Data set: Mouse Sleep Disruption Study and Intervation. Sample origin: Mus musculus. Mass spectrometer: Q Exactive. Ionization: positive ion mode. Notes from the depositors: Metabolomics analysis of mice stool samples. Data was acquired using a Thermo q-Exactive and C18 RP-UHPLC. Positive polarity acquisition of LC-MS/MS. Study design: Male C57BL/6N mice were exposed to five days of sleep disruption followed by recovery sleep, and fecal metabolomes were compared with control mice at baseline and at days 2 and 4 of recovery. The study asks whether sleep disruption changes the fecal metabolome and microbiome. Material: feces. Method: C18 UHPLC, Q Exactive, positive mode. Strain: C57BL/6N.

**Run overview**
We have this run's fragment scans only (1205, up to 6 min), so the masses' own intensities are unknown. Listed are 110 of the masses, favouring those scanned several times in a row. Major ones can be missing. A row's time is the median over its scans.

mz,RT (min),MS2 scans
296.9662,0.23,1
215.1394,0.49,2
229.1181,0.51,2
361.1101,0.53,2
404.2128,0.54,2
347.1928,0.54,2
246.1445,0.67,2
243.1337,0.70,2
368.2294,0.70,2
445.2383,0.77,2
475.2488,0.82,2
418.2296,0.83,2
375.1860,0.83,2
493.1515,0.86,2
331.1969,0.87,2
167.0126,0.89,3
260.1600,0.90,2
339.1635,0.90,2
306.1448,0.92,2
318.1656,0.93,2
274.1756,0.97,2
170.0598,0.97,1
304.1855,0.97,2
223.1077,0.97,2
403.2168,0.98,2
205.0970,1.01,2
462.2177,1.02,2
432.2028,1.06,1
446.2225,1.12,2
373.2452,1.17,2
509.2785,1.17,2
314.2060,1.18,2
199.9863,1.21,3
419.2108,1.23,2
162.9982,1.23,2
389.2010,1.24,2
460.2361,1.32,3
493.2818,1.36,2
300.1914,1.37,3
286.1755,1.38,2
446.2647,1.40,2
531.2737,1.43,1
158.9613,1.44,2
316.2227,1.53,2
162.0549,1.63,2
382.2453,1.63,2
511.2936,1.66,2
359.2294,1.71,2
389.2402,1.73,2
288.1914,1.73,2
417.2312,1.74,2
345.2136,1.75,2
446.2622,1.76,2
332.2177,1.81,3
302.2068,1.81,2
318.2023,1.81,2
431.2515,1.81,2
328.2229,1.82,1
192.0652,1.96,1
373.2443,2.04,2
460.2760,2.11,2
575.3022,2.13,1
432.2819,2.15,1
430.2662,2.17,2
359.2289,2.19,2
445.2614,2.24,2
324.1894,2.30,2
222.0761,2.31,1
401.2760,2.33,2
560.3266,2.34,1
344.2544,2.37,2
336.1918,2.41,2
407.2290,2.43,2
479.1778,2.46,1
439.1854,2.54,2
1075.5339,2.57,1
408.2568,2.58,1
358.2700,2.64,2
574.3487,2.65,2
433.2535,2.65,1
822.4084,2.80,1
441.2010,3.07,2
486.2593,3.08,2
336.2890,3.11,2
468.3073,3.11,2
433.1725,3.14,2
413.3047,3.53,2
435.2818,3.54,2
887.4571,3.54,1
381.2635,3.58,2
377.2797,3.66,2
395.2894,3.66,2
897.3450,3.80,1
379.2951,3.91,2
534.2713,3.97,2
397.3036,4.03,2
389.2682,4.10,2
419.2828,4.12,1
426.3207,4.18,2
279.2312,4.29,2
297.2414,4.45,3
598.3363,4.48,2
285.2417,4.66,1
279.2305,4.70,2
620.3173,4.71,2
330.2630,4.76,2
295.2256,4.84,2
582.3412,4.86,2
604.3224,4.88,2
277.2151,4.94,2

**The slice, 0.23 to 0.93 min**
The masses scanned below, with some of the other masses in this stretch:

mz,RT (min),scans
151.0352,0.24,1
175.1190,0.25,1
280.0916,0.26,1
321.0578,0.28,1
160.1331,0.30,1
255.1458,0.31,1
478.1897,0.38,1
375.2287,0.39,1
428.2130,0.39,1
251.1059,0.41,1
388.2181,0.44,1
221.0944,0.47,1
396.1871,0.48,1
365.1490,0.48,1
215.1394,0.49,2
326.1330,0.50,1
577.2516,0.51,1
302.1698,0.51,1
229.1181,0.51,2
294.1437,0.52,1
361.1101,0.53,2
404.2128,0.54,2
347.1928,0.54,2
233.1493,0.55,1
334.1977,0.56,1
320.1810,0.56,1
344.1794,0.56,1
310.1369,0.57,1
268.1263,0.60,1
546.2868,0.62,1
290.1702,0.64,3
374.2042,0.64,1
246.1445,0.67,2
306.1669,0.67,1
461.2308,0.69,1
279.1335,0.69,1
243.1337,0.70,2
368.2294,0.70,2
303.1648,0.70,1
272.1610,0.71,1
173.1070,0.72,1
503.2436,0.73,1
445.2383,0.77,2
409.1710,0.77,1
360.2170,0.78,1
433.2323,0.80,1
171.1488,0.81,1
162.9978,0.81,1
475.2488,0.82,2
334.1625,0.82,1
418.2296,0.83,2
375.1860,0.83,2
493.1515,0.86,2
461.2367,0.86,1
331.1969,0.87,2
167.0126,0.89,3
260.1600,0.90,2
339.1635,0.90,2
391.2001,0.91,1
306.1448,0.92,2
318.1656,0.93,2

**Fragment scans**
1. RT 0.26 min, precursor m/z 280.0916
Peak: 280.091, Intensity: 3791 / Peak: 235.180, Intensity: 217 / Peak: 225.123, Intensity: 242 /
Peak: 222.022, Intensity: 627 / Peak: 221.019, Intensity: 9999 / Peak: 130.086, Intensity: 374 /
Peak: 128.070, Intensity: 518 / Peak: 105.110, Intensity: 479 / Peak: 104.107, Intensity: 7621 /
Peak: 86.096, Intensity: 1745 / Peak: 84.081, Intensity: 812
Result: C8H20NO6P, seen as [M+Na]+; assigned to Glycero-3-phosphocholine, C[N+](C)(C)CCOP(=O)([O-])OCC(O)CO. Class: Glycerophospholipids.
Structure candidates for C8H20NO6P [M+Na]+, most likely first:
  0.96 Glycero-3-phosphocholine, C[N+](C)(C)CCOP(=O)([O-])OCC(O)CO
  0.04 something else
Peak formulas, by exact mass:
  84.081 C5H10N+
  86.096 C5H12N+
  104.107 C5H14NO+ choline
  128.070 C6H10NO2+
  221.019 C5H11NaO6P+
  280.091 C8H20NNaO6P+ (precursor)

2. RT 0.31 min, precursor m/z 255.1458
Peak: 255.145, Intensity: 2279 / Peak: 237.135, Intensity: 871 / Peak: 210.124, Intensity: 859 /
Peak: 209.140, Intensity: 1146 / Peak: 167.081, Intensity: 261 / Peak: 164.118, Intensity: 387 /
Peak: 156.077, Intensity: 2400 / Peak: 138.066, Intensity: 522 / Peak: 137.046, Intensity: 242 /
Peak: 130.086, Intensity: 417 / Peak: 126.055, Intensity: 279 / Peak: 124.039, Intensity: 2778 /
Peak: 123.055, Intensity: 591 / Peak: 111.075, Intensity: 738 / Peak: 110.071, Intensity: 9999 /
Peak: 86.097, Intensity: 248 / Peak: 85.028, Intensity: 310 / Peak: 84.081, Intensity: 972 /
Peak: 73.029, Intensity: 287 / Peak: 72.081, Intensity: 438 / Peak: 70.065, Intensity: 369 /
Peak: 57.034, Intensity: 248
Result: Formula C11H18N4O3, ion [M+H]+. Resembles histidyl-dl-valine (CC(C)C(NC(=O)C(N)Cc1c[nH]cn1)C(=O)O) but not peak for peak; possibly an isomer. Compound class: Organic acids and derivatives / Carboxylic acids and derivatives.
Peak formulas, by exact mass:
  70.065 C4H8N+
  72.081 C4H10N+
  84.081 C5H10N+
  85.028 C4H5O2+
  86.097 C5H12N+
  110.071 C5H8N3+
  130.086 C6H12NO2+
  138.066 C6H8N3O+
  156.077 C6H10N3O2+
  164.118 C9H14N3+
  209.140 C10H17N4O+
  237.135 C11H17N4O2+
  255.145 C11H19N4O3+ (precursor)

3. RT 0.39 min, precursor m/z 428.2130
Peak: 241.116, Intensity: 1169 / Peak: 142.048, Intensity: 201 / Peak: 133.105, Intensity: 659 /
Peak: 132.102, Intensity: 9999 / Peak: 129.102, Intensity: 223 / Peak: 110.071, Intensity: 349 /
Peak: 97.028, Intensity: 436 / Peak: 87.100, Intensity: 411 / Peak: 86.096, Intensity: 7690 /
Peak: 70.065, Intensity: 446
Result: By mass alone: 86.096 C5H12N+. Commonly read as 86.096 (leucine or isoleucine immonium), though other structures fit. No confident formula. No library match.

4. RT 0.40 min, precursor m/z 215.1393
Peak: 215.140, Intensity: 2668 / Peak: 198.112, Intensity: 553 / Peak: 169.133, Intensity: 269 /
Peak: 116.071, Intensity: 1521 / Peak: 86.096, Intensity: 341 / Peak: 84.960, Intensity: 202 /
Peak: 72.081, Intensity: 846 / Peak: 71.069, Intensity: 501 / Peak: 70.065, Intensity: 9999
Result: Neutral formula C10H18N2O3 ([M+H]+); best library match H-Pro-Val-OH, SMILES CC(C)C(NC(=O)C1CCCN1)C(=O)O. Class: Organic acids and derivatives / Carboxylic acids and derivatives.
Peak formulas, by exact mass:
  70.065 C4H8N+ pyrrolinium (proline/pyrrolidine immonium)
  72.081 C4H10N+ valine immonium
  86.096 C5H12N+
  116.071 C5H10NO2+
  169.133 C9H17N2O+
  215.140 C10H19N2O3+ (precursor)

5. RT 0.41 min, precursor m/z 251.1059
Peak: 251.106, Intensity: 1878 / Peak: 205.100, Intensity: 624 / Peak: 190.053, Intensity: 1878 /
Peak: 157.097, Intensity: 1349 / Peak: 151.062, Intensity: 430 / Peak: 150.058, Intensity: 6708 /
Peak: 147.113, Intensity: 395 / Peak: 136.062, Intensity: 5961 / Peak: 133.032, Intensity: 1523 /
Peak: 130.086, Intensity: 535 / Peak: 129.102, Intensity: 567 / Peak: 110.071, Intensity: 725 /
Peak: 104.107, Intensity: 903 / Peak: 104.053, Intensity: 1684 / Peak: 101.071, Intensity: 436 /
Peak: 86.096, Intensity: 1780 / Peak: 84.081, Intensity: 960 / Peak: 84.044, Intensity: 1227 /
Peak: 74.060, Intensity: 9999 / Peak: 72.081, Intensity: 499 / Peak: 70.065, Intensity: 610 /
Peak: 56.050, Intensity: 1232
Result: [M+H]+ of Thr-Met (C9H18N2O4S); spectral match. CSCCC(NC(=O)C(N)C(C)O)C(=O)O. Class: Carboxylic acids and derivatives.
Peak formulas, by exact mass:
  56.050 C3H6N+
  70.065 C4H8N+
  72.081 C4H10N+
  74.060 C3H8NO+
  84.044 C4H6NO+
  84.081 C5H10N+
  86.096 C5H12N+
  101.071 C4H9N2O+
  104.053 C4H10NS+
  129.102 C6H13N2O+
  130.086 C6H12NO2+
  133.032 C5H9O2S+
  147.113 C6H15N2O2+
  150.058 C5H12NO2S+
  157.097 C7H13N2O2+
  190.053 C7H12NO3S+
  205.100 C8H17N2O2S+
  251.106 C9H19N2O4S+ (precursor)

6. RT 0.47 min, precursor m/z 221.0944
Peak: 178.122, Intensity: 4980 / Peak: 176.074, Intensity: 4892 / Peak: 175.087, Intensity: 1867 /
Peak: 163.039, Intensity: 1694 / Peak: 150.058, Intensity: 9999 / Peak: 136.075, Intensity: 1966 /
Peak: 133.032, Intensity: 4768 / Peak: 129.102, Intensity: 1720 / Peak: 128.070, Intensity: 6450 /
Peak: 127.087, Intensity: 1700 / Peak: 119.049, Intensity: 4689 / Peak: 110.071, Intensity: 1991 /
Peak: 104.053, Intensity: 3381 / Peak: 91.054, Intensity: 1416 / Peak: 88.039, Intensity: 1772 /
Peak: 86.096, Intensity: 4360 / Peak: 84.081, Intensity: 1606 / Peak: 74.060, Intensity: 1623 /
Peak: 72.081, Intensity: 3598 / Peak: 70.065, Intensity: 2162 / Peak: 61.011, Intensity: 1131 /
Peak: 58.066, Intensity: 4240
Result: Ion C8H17N2O3S+, likely [M+H]+ of C8H16N2O3S; structure open. Class: Carboxylic acids and derivatives.
Structure candidates for C8H16N2O3S [M+H]+, most likely first:
  0.19 Alanyl-methionine, CSCCC(NC(=O)C(C)N)C(=O)O
  0.81 something else
Peak formulas, by exact mass:
  58.066 C3H8N+
  61.011 C2H5S+
  70.065 C4H8N+
  72.081 C4H10N+
  74.060 C3H8NO+
  84.081 C5H10N+
  86.096 C5H12N+
  88.039 C3H6NO2+
  91.054 C7H7+
  104.053 C4H10NS+
  119.049 C8H7O+
  127.087 C6H11N2O+
  128.070 C6H10NO2+
  129.102 C6H13N2O+
  133.032 C5H9O2S+
  136.075 C8H10NO+
  150.058 C5H12NO2S+
  176.074 C7H14NO2S+

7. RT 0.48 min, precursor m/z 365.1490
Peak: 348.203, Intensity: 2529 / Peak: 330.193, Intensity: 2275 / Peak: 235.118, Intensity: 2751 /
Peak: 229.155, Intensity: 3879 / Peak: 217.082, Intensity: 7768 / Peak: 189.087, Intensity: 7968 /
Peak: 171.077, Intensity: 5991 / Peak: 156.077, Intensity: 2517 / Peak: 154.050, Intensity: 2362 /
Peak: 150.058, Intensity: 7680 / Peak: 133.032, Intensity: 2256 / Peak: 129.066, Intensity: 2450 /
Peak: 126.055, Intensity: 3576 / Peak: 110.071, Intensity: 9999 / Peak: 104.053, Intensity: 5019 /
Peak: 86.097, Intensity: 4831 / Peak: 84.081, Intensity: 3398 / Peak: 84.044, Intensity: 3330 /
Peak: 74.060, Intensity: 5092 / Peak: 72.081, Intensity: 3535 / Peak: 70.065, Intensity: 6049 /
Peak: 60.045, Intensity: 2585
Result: By mass alone: 129.066 C5H9N2O2+, 126.055 C6H8NO2+, 86.097 C5H12N+, 84.081 C5H10N+, 84.044 C4H6NO+, 74.060 C3H8NO+, 72.081 C4H10N+, 70.065 C4H8N+, 60.045 C2H6NO+. Commonly read as 86.097 (leucine or isoleucine immonium), 84.081 (lysine or pipecolate immonium), 84.044 (glutamate or glutamine fragment), though other structures fit. Tentative formulas, best first: C13H25N4O6S+ 0.24. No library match.

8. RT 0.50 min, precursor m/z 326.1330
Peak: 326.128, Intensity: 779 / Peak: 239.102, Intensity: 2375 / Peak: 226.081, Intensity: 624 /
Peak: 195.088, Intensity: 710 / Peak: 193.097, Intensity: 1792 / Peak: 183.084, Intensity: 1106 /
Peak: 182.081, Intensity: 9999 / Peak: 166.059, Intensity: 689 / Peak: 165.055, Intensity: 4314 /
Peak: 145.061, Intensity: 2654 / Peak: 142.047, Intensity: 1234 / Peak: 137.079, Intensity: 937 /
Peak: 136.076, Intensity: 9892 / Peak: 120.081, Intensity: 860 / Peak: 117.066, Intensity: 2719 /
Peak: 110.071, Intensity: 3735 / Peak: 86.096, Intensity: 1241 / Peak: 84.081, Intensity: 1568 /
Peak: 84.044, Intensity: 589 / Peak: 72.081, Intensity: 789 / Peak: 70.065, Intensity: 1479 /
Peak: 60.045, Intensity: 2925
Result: Ion C14H20N3O6+, likely [M+H]+ of C14H19N3O6; structure open.
Structure candidates for C14H19N3O6 [M+H]+, most likely first:
  0.48 Ser-Gly-Tyr, NC(CO)C(=O)NCC(=O)NC(Cc1ccc(O)cc1)C(=O)O
  0.05 Gly-Ser-Tyr, NCC(=O)NC(CO)C(=O)NC(Cc1ccc(O)cc1)C(=O)O
  0.47 something else
Peak formulas, by exact mass:
  60.045 C2H6NO+
  70.065 C4H8N+
  72.081 C4H10N+
  84.044 C4H6NO+
  84.081 C5H10N+
  86.096 C5H12N+
  110.071 C5H8N3+
  117.066 C4H9N2O2+
  120.081 C8H10N+
  136.076 C8H10NO+
  145.061 C5H9N2O3+
  165.055 C9H9O3+
  182.081 C9H12NO3+
  193.097 C10H13N2O2+
  239.102 C11H15N2O4+

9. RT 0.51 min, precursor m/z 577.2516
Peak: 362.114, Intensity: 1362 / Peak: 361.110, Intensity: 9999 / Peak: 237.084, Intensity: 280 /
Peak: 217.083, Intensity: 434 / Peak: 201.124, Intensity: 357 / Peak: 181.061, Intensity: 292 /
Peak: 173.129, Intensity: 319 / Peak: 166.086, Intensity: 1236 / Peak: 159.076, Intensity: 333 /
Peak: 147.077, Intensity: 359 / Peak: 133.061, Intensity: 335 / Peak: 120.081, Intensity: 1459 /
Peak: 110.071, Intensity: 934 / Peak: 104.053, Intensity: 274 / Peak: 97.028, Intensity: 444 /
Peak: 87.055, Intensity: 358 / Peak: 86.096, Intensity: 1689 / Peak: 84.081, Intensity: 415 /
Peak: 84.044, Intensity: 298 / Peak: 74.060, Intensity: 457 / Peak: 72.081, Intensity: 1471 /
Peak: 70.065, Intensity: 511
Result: By mass alone: 120.081 C8H10N+, 110.071 C5H8N3+, 86.096 C5H12N+, 72.081 C4H10N+, 70.065 C4H8N+. Commonly read as 86.096 (leucine or isoleucine immonium), though other structures fit. No confident formula. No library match.

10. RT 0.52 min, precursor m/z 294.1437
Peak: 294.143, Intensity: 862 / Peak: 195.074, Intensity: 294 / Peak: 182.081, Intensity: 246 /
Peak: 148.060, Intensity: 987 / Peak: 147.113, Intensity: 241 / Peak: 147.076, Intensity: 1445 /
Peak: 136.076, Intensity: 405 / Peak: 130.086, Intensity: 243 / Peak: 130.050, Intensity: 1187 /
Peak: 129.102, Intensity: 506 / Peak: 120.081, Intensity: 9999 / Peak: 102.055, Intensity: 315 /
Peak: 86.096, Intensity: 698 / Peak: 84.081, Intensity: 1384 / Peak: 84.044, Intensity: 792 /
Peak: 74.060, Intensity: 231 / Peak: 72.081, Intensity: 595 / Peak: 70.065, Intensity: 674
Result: Composition C14H20N3O4+; not identified further. Class: Carboxylic acids and derivatives.
Peak formulas, by exact mass:
  70.065 C4H8N+
  72.081 C4H10N+
  84.044 C4H6NO+
  84.081 C5H10N+
  86.096 C5H12N+
  120.081 C8H10N+
  129.102 C6H13N2O+
  130.050 C5H8NO3+
  136.076 C8H10NO+
  147.076 C5H11N2O3+
  148.060 C5H10NO4+
  294.143 C14H20N3O4+ (precursor)

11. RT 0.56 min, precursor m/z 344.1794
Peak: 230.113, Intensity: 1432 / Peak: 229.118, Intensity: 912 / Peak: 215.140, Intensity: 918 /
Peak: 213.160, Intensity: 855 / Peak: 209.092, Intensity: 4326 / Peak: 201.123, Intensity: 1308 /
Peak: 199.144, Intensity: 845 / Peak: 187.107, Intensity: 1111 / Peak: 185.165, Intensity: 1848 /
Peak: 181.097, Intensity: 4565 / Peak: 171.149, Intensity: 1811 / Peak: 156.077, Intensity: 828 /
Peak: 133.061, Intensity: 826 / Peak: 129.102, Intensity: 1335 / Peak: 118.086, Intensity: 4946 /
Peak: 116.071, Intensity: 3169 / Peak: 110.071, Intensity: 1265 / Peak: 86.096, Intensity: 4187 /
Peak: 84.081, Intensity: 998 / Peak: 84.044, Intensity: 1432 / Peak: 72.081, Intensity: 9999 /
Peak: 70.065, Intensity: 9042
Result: Likely Glu-Val-Pro, CC(C)C(NC(=O)C(N)CCC(=O)O)C(=O)N1CCCC1C(=O)O or a close isomer (C15H25N3O6, [M+H]+).
Peak formulas, by exact mass:
  70.065 C4H8N+
  72.081 C4H10N+
  84.044 C4H6NO+
  84.081 C5H10N+
  86.096 C5H12N+
  110.071 C5H8N3+
  116.071 C5H10NO2+
  118.086 C5H12NO2+
  129.102 C6H13N2O+
  133.061 C4H9N2O3+
  156.077 C6H10N3O2+
  171.149 C9H19N2O+
  181.097 C9H13N2O2+
  185.165 C10H21N2O+
  187.107 C8H15N2O3+
  199.144 C10H19N2O2+
  201.123 C9H17N2O3+
  209.092 C10H13N2O3+
  213.160 C11H21N2O2+
  215.140 C10H19N2O3+
  229.118 C10H17N2O4+
  230.113 C9H16N3O4+

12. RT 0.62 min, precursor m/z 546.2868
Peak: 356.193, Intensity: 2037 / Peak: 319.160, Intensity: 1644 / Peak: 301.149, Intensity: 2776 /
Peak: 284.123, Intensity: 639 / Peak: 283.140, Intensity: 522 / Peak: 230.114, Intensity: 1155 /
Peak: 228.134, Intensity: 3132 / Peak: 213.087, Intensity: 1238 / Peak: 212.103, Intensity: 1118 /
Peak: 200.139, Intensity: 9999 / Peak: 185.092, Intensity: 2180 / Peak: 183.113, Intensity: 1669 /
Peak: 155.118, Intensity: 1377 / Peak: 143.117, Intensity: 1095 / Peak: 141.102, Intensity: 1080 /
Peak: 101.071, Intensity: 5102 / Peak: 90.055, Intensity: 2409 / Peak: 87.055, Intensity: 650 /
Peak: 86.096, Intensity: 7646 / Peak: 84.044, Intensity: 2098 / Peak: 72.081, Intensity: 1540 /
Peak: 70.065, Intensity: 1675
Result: Ion C22H40N7O9+, likely [M+H]+ of C22H39N7O9; structure open.
Peak formulas, by exact mass:
  70.065 C4H8N+
  72.081 C4H10N+
  84.044 C4H6NO+
  86.096 C5H12N+
  87.055 C3H7N2O+
  90.055 C3H8NO2+
  101.071 C4H9N2O+
  141.102 C7H13N2O+
  143.117 C7H15N2O+
  155.118 C8H15N2O+
  183.113 C9H15N2O2+
  185.092 C8H13N2O3+
  200.139 C9H18N3O2+
  212.103 C9H14N3O3+
  213.087 C9H13N2O4+
  228.134 C10H18N3O3+
  284.123 C12H18N3O5+
  319.160 C12H23N4O6+

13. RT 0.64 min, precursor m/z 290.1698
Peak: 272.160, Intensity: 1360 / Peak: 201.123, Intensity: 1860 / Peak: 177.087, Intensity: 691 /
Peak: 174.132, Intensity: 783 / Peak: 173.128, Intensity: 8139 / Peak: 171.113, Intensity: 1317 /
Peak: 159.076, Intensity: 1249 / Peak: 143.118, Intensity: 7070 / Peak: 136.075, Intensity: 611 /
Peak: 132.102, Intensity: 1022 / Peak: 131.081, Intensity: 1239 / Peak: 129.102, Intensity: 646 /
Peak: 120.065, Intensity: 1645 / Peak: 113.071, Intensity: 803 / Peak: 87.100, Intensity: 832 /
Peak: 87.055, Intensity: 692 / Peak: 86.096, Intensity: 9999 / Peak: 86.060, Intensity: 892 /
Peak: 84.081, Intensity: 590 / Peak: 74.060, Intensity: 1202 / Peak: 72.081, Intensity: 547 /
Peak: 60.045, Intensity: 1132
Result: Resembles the [M+H]+ spectrum of Ser-Ile (CCC(C)C(NC(=O)C(N)CO)C(=O)O, m/z 219.1339); the precursor differs by +C3H5NO. Formula C12H23N3O5, [M+H]+. The formula is firmer than the structure.
Peak formulas, by exact mass:
  60.045 C2H6NO+
  72.081 C4H10N+
  74.060 C3H8NO+
  84.081 C5H10N+
  86.096 C5H12N+
  87.055 C3H7N2O+
  120.065 C4H10NO3+
  131.081 C5H11N2O2+
  132.102 C6H14NO2+
  136.075 C8H10NO+
  143.118 C7H15N2O+
  159.076 C6H11N2O3+
  171.113 C8H15N2O2+
  173.128 C8H17N2O2+
  201.123 C9H17N2O3+
  272.160 C12H22N3O4+

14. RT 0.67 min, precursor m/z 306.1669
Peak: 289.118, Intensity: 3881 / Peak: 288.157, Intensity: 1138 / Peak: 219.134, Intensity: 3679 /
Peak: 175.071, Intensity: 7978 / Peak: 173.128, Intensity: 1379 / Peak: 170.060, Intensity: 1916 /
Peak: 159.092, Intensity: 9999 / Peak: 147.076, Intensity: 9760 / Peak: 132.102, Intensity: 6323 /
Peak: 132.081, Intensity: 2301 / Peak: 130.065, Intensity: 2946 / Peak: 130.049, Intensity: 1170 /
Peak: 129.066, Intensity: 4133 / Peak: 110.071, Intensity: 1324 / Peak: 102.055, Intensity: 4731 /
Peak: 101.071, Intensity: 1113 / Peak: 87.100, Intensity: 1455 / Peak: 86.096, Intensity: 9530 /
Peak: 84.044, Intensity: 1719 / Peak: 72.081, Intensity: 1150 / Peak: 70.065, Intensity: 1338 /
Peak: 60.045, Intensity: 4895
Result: Ion C12H24N3O6+, likely [M+H]+ of C12H23N3O6; structure open. Class: Polypeptides.
Structure candidates for C12H23N3O6 [M+H]+, most likely first:
  0.14 Ser-Ser-Leu, CC(C)CC(NC(=O)C(CO)NC(=O)C(N)CO)C(=O)O
  0.07 Ser-Ser-Ile, CCC(C)C(NC(=O)C(CO)NC(=O)C(N)CO)C(=O)O
  0.79 something else
Peak formulas, by exact mass:
  60.045 C2H6NO+
  70.065 C4H8N+
  72.081 C4H10N+
  84.044 C4H6NO+
  86.096 C5H12N+
  101.071 C4H9N2O+
  102.055 C4H8NO2+
  110.071 C5H8N3+
  129.066 C5H9N2O2+
  130.049 C5H8NO3+
  130.065 C9H8N+
  132.081 C9H10N+
  132.102 C6H14NO2+
  147.076 C5H11N2O3+
  159.092 C10H11N2+
  173.128 C8H17N2O2+
  175.071 C6H11N2O4+
  219.134 C9H19N2O4+

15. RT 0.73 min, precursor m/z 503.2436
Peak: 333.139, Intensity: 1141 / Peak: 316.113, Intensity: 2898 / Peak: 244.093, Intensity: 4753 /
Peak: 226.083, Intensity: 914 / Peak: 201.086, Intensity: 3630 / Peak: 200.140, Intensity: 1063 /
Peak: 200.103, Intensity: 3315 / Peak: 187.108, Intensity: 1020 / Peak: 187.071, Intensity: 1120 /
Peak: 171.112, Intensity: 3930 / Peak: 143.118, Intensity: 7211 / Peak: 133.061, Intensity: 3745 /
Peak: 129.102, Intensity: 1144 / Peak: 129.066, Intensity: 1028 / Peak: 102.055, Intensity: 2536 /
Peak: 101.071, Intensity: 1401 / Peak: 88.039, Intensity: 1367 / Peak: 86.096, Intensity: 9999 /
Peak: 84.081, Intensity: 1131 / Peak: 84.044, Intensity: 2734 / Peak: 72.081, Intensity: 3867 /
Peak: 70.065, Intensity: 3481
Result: Ion C20H35N6O9+, likely [M+H]+ of C20H34N6O9; structure open.
Peak formulas, by exact mass:
  70.065 C4H8N+
  72.081 C4H10N+
  84.044 C4H6NO+
  84.081 C5H10N+
  86.096 C5H12N+
  88.039 C3H6NO2+
  101.071 C4H9N2O+
  102.055 C4H8NO2+
  129.066 C5H9N2O2+
  129.102 C6H13N2O+
  133.061 C4H9N2O3+
  143.118 C7H15N2O+
  171.112 C8H15N2O2+
  187.071 C7H11N2O4+
  187.108 C8H15N2O3+
  200.103 C8H14N3O3+
  200.140 C9H18N3O2+
  201.086 C8H13N2O4+
  244.093 C9H14N3O5+
  316.113 C12H18N3O7+
  333.139 C12H21N4O7+

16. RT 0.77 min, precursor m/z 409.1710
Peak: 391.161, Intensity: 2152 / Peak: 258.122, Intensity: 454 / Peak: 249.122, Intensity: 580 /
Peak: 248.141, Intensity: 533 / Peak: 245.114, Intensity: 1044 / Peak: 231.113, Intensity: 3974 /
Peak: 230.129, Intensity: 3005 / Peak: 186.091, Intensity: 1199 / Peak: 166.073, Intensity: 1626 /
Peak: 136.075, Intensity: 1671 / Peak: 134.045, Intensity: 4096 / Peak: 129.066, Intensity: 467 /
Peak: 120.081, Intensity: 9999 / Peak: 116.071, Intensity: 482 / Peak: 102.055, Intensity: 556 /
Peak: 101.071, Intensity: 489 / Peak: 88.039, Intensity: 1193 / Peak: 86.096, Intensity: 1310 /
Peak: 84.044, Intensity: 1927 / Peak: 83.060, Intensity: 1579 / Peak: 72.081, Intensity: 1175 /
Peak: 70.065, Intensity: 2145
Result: Ion formula probably C18H25N4O7+. This ion alone may not settle the call.
Peak formulas, by exact mass:
  70.065 C4H8N+
  72.081 C4H10N+
  83.060 C4H7N2+
  84.044 C4H6NO+
  86.096 C5H12N+
  88.039 C3H6NO2+
  101.071 C4H9N2O+
  102.055 C4H8NO2+
  116.071 C5H10NO2+
  120.081 C8H10N+
  129.066 C5H9N2O2+
  134.045 C4H8NO4+
  136.075 C8H10NO+
  186.091 C12H12NO+
  230.129 C13H16N3O+
  231.113 C13H15N2O2+
  245.114 C10H17N2O5+
  249.122 C13H17N2O3+
  391.161 C18H23N4O6+

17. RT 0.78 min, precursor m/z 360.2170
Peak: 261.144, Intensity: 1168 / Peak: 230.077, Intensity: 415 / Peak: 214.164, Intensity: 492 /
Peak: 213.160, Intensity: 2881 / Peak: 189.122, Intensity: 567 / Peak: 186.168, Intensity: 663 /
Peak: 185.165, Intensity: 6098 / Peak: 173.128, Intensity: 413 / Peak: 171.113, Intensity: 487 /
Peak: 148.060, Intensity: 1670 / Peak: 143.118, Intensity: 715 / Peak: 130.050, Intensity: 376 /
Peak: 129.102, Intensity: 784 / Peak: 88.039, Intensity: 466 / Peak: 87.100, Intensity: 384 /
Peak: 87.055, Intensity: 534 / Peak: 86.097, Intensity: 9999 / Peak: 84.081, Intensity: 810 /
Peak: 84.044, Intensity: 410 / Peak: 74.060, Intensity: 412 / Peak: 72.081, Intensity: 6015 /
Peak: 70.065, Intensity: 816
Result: By mass alone: 143.118 C7H15N2O+, 87.055 C3H7N2O+, 86.097 C5H12N+, 84.081 C5H10N+, 72.081 C4H10N+, 70.065 C4H8N+. No confident formula. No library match.

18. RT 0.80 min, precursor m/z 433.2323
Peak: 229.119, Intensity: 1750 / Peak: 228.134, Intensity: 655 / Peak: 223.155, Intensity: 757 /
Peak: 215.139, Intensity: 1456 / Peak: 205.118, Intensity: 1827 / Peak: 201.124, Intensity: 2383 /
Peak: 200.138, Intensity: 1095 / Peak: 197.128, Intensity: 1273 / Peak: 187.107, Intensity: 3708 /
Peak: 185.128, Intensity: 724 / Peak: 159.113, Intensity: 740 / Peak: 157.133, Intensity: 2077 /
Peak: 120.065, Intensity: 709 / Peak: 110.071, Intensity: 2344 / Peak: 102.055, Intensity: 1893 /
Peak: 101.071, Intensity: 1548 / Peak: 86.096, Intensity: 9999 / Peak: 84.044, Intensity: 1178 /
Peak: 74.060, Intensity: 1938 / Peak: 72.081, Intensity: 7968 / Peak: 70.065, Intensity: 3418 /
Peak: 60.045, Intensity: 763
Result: By mass alone: 120.065 C4H10NO3+, 110.071 C5H8N3+, 102.055 C4H8NO2+, 101.071 C4H9N2O+, 86.096 C5H12N+, 84.044 C4H6NO+, 74.060 C3H8NO+, 72.081 C4H10N+, 70.065 C4H8N+, 60.045 C2H6NO+. Commonly read as 110.071 (histidine immonium), 86.096 (leucine or isoleucine immonium), 70.065 (proline immonium), though other structures fit. Tentative formulas, best first: C23H33N2O6+ 0.45. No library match.

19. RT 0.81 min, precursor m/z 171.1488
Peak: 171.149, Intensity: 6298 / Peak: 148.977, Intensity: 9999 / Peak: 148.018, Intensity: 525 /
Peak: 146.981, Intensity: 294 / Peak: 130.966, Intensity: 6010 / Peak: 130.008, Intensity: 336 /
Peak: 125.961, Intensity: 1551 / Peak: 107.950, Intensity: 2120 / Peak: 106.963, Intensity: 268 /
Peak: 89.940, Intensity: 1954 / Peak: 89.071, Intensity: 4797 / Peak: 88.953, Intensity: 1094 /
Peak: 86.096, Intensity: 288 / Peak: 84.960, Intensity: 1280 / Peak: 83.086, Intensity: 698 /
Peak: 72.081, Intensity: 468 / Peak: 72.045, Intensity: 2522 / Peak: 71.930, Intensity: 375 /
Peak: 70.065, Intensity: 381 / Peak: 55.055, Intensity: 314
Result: Ion formula probably C9H19N2O+. Some main peaks are unassigned, so the spectrum may be mixed.

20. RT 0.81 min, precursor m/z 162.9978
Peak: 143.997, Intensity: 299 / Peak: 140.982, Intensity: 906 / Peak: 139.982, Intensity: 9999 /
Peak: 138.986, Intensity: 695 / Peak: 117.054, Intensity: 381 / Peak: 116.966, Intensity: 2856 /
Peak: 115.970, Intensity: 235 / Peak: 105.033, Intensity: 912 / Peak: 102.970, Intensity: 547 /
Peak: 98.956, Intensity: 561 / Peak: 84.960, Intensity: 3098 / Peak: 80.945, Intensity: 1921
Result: Likely inorganic or metal-containing ion. A better scan would help confirm this.

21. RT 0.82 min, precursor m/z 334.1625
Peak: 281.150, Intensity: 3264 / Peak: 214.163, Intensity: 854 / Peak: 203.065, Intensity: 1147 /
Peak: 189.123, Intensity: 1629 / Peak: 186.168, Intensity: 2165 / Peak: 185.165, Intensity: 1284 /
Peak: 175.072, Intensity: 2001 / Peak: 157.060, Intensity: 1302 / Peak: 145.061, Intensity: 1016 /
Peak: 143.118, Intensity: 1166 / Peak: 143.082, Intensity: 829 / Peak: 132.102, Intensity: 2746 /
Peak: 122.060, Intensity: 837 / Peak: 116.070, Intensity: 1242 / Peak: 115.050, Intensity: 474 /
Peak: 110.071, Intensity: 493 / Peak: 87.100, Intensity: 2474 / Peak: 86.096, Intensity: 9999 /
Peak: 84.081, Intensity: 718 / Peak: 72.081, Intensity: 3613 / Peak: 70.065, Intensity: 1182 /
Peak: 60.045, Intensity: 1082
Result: Ion C13H24N3O7+, likely [M+H]+ of C13H23N3O7; structure open. A better scan would help confirm this.
Peak formulas, by exact mass:
  60.045 C2H6NO+
  70.065 C4H8N+
  72.081 C4H10N+
  84.081 C5H10N+
  86.096 C5H12N+
  110.071 C5H8N3+
  115.050 C4H7N2O2+
  116.070 C5H10NO2+
  122.060 C7H8NO+
  132.102 C6H14NO2+
  143.082 C6H11N2O2+
  143.118 C7H15N2O+
  145.061 C5H9N2O3+
  157.060 C6H9N2O3+
  175.072 C6H11N2O4+
  185.165 C10H21N2O+
  189.123 C8H17N2O3+
  203.065 C7H11N2O5+

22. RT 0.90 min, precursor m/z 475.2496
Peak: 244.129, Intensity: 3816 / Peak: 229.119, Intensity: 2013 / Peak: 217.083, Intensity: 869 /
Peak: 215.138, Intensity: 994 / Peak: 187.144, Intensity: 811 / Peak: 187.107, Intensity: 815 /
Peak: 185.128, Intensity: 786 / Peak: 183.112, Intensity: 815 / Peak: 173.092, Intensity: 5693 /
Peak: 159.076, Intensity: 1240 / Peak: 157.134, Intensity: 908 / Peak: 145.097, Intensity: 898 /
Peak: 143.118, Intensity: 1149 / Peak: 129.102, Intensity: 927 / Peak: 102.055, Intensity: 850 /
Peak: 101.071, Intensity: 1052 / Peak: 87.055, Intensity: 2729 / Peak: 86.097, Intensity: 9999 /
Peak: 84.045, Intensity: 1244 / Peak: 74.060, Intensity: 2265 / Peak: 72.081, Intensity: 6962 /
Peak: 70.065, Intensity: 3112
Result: Ion formula probably C18H39N2O12+. This ion alone may not settle the call.
Peak formulas, by exact mass:
  70.065 C4H8N+
  72.081 C4H10N+
  74.060 C3H8NO+
  84.045 C4H6NO+
  86.097 C5H12N+
  87.055 C3H7N2O+
  101.071 C4H9N2O+
  102.055 C4H8NO2+
  129.102 C6H13N2O+
  143.118 C7H15N2O+
  145.097 C6H13N2O2+
  157.134 C8H17N2O+
  159.076 C6H11N2O3+
  173.092 C7H13N2O3+
  183.112 C9H15N2O2+
  185.128 C9H17N2O2+
  187.107 C8H15N2O3+
  187.144 C9H19N2O2+
  215.138 C10H19N2O3+
  217.083 C8H13N2O5+
  229.119 C10H17N2O4+

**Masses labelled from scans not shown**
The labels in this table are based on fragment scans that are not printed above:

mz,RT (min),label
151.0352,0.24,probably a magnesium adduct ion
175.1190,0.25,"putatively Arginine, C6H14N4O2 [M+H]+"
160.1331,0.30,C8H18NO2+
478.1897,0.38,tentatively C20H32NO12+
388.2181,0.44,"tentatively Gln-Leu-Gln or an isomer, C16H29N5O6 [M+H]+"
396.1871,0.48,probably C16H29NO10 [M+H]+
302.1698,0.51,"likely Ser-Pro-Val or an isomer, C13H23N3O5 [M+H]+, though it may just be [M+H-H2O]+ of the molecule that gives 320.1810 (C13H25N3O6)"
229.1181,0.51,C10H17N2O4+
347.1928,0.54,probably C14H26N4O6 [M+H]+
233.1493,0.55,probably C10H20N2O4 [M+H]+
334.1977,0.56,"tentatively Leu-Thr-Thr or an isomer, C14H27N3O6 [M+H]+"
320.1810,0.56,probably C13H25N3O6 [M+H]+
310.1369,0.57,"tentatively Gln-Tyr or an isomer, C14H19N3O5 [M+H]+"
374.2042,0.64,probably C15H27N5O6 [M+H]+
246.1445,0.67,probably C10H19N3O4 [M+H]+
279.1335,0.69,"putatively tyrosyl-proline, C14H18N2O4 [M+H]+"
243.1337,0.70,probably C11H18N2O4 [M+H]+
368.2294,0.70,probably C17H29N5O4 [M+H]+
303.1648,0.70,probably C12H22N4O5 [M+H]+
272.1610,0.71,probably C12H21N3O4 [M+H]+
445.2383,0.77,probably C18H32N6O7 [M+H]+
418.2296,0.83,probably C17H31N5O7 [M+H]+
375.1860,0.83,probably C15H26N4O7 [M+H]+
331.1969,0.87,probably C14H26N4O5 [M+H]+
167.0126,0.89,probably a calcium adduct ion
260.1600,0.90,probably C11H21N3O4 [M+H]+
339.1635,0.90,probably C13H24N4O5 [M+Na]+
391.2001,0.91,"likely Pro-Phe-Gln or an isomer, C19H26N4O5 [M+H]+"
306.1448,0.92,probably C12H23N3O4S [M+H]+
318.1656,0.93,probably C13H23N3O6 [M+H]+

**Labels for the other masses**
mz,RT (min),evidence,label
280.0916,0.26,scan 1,"Glycero-3-phosphocholine, C8H20NO6P [M+Na]+"
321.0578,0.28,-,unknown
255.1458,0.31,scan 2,"tentatively histidyl-dl-valine or an isomer, C11H18N4O3 [M+H]+"
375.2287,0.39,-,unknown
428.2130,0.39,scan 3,unknown
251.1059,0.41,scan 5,"putatively Thr-Met, C9H18N2O4S [M+H]+"
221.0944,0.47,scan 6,probably C8H16N2O3S [M+H]+
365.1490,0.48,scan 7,unknown
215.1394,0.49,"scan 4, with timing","putatively H-Pro-Val-OH, C10H18N2O3 [M+H]+, though it may just be [M+H-H2O]+ of the molecule that gives 233.1493 (C10H20N2O4)"
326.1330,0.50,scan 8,probably C14H19N3O6 [M+H]+
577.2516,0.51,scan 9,unknown
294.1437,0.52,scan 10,C14H20N3O4+
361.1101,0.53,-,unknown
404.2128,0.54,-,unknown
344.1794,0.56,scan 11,"likely Glu-Val-Pro or an isomer, C15H25N3O6 [M+H]+"
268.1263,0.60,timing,probably [M+Na]+ of the molecule that gives 246.1445 (C10H19N3O4)
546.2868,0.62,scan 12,probably C22H39N7O9 [M+H]+
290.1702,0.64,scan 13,probably C12H23N3O5 [M+H]+
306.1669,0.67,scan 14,probably C12H23N3O6 [M+H]+
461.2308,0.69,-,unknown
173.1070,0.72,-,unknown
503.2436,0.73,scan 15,probably C20H34N6O9 [M+H]+
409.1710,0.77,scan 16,tentatively C18H25N4O7+
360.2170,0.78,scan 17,unknown
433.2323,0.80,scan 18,unknown
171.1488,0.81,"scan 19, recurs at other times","tentatively C9H19N2O+ (the spectrum may be mixed) (perhaps background, or a peak's tail)"
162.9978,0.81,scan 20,probably an inorganic or metal-containing ion
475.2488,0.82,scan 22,tentatively C18H39N2O12+
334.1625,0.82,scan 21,probably C13H23N3O7 [M+H]+
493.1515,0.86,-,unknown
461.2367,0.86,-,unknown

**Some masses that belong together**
- At 0.67 min, 2 masses probably come from one molecule, C10H19N3O4: 246.1445 [M+H]+ and 268.1263 [M+Na]+.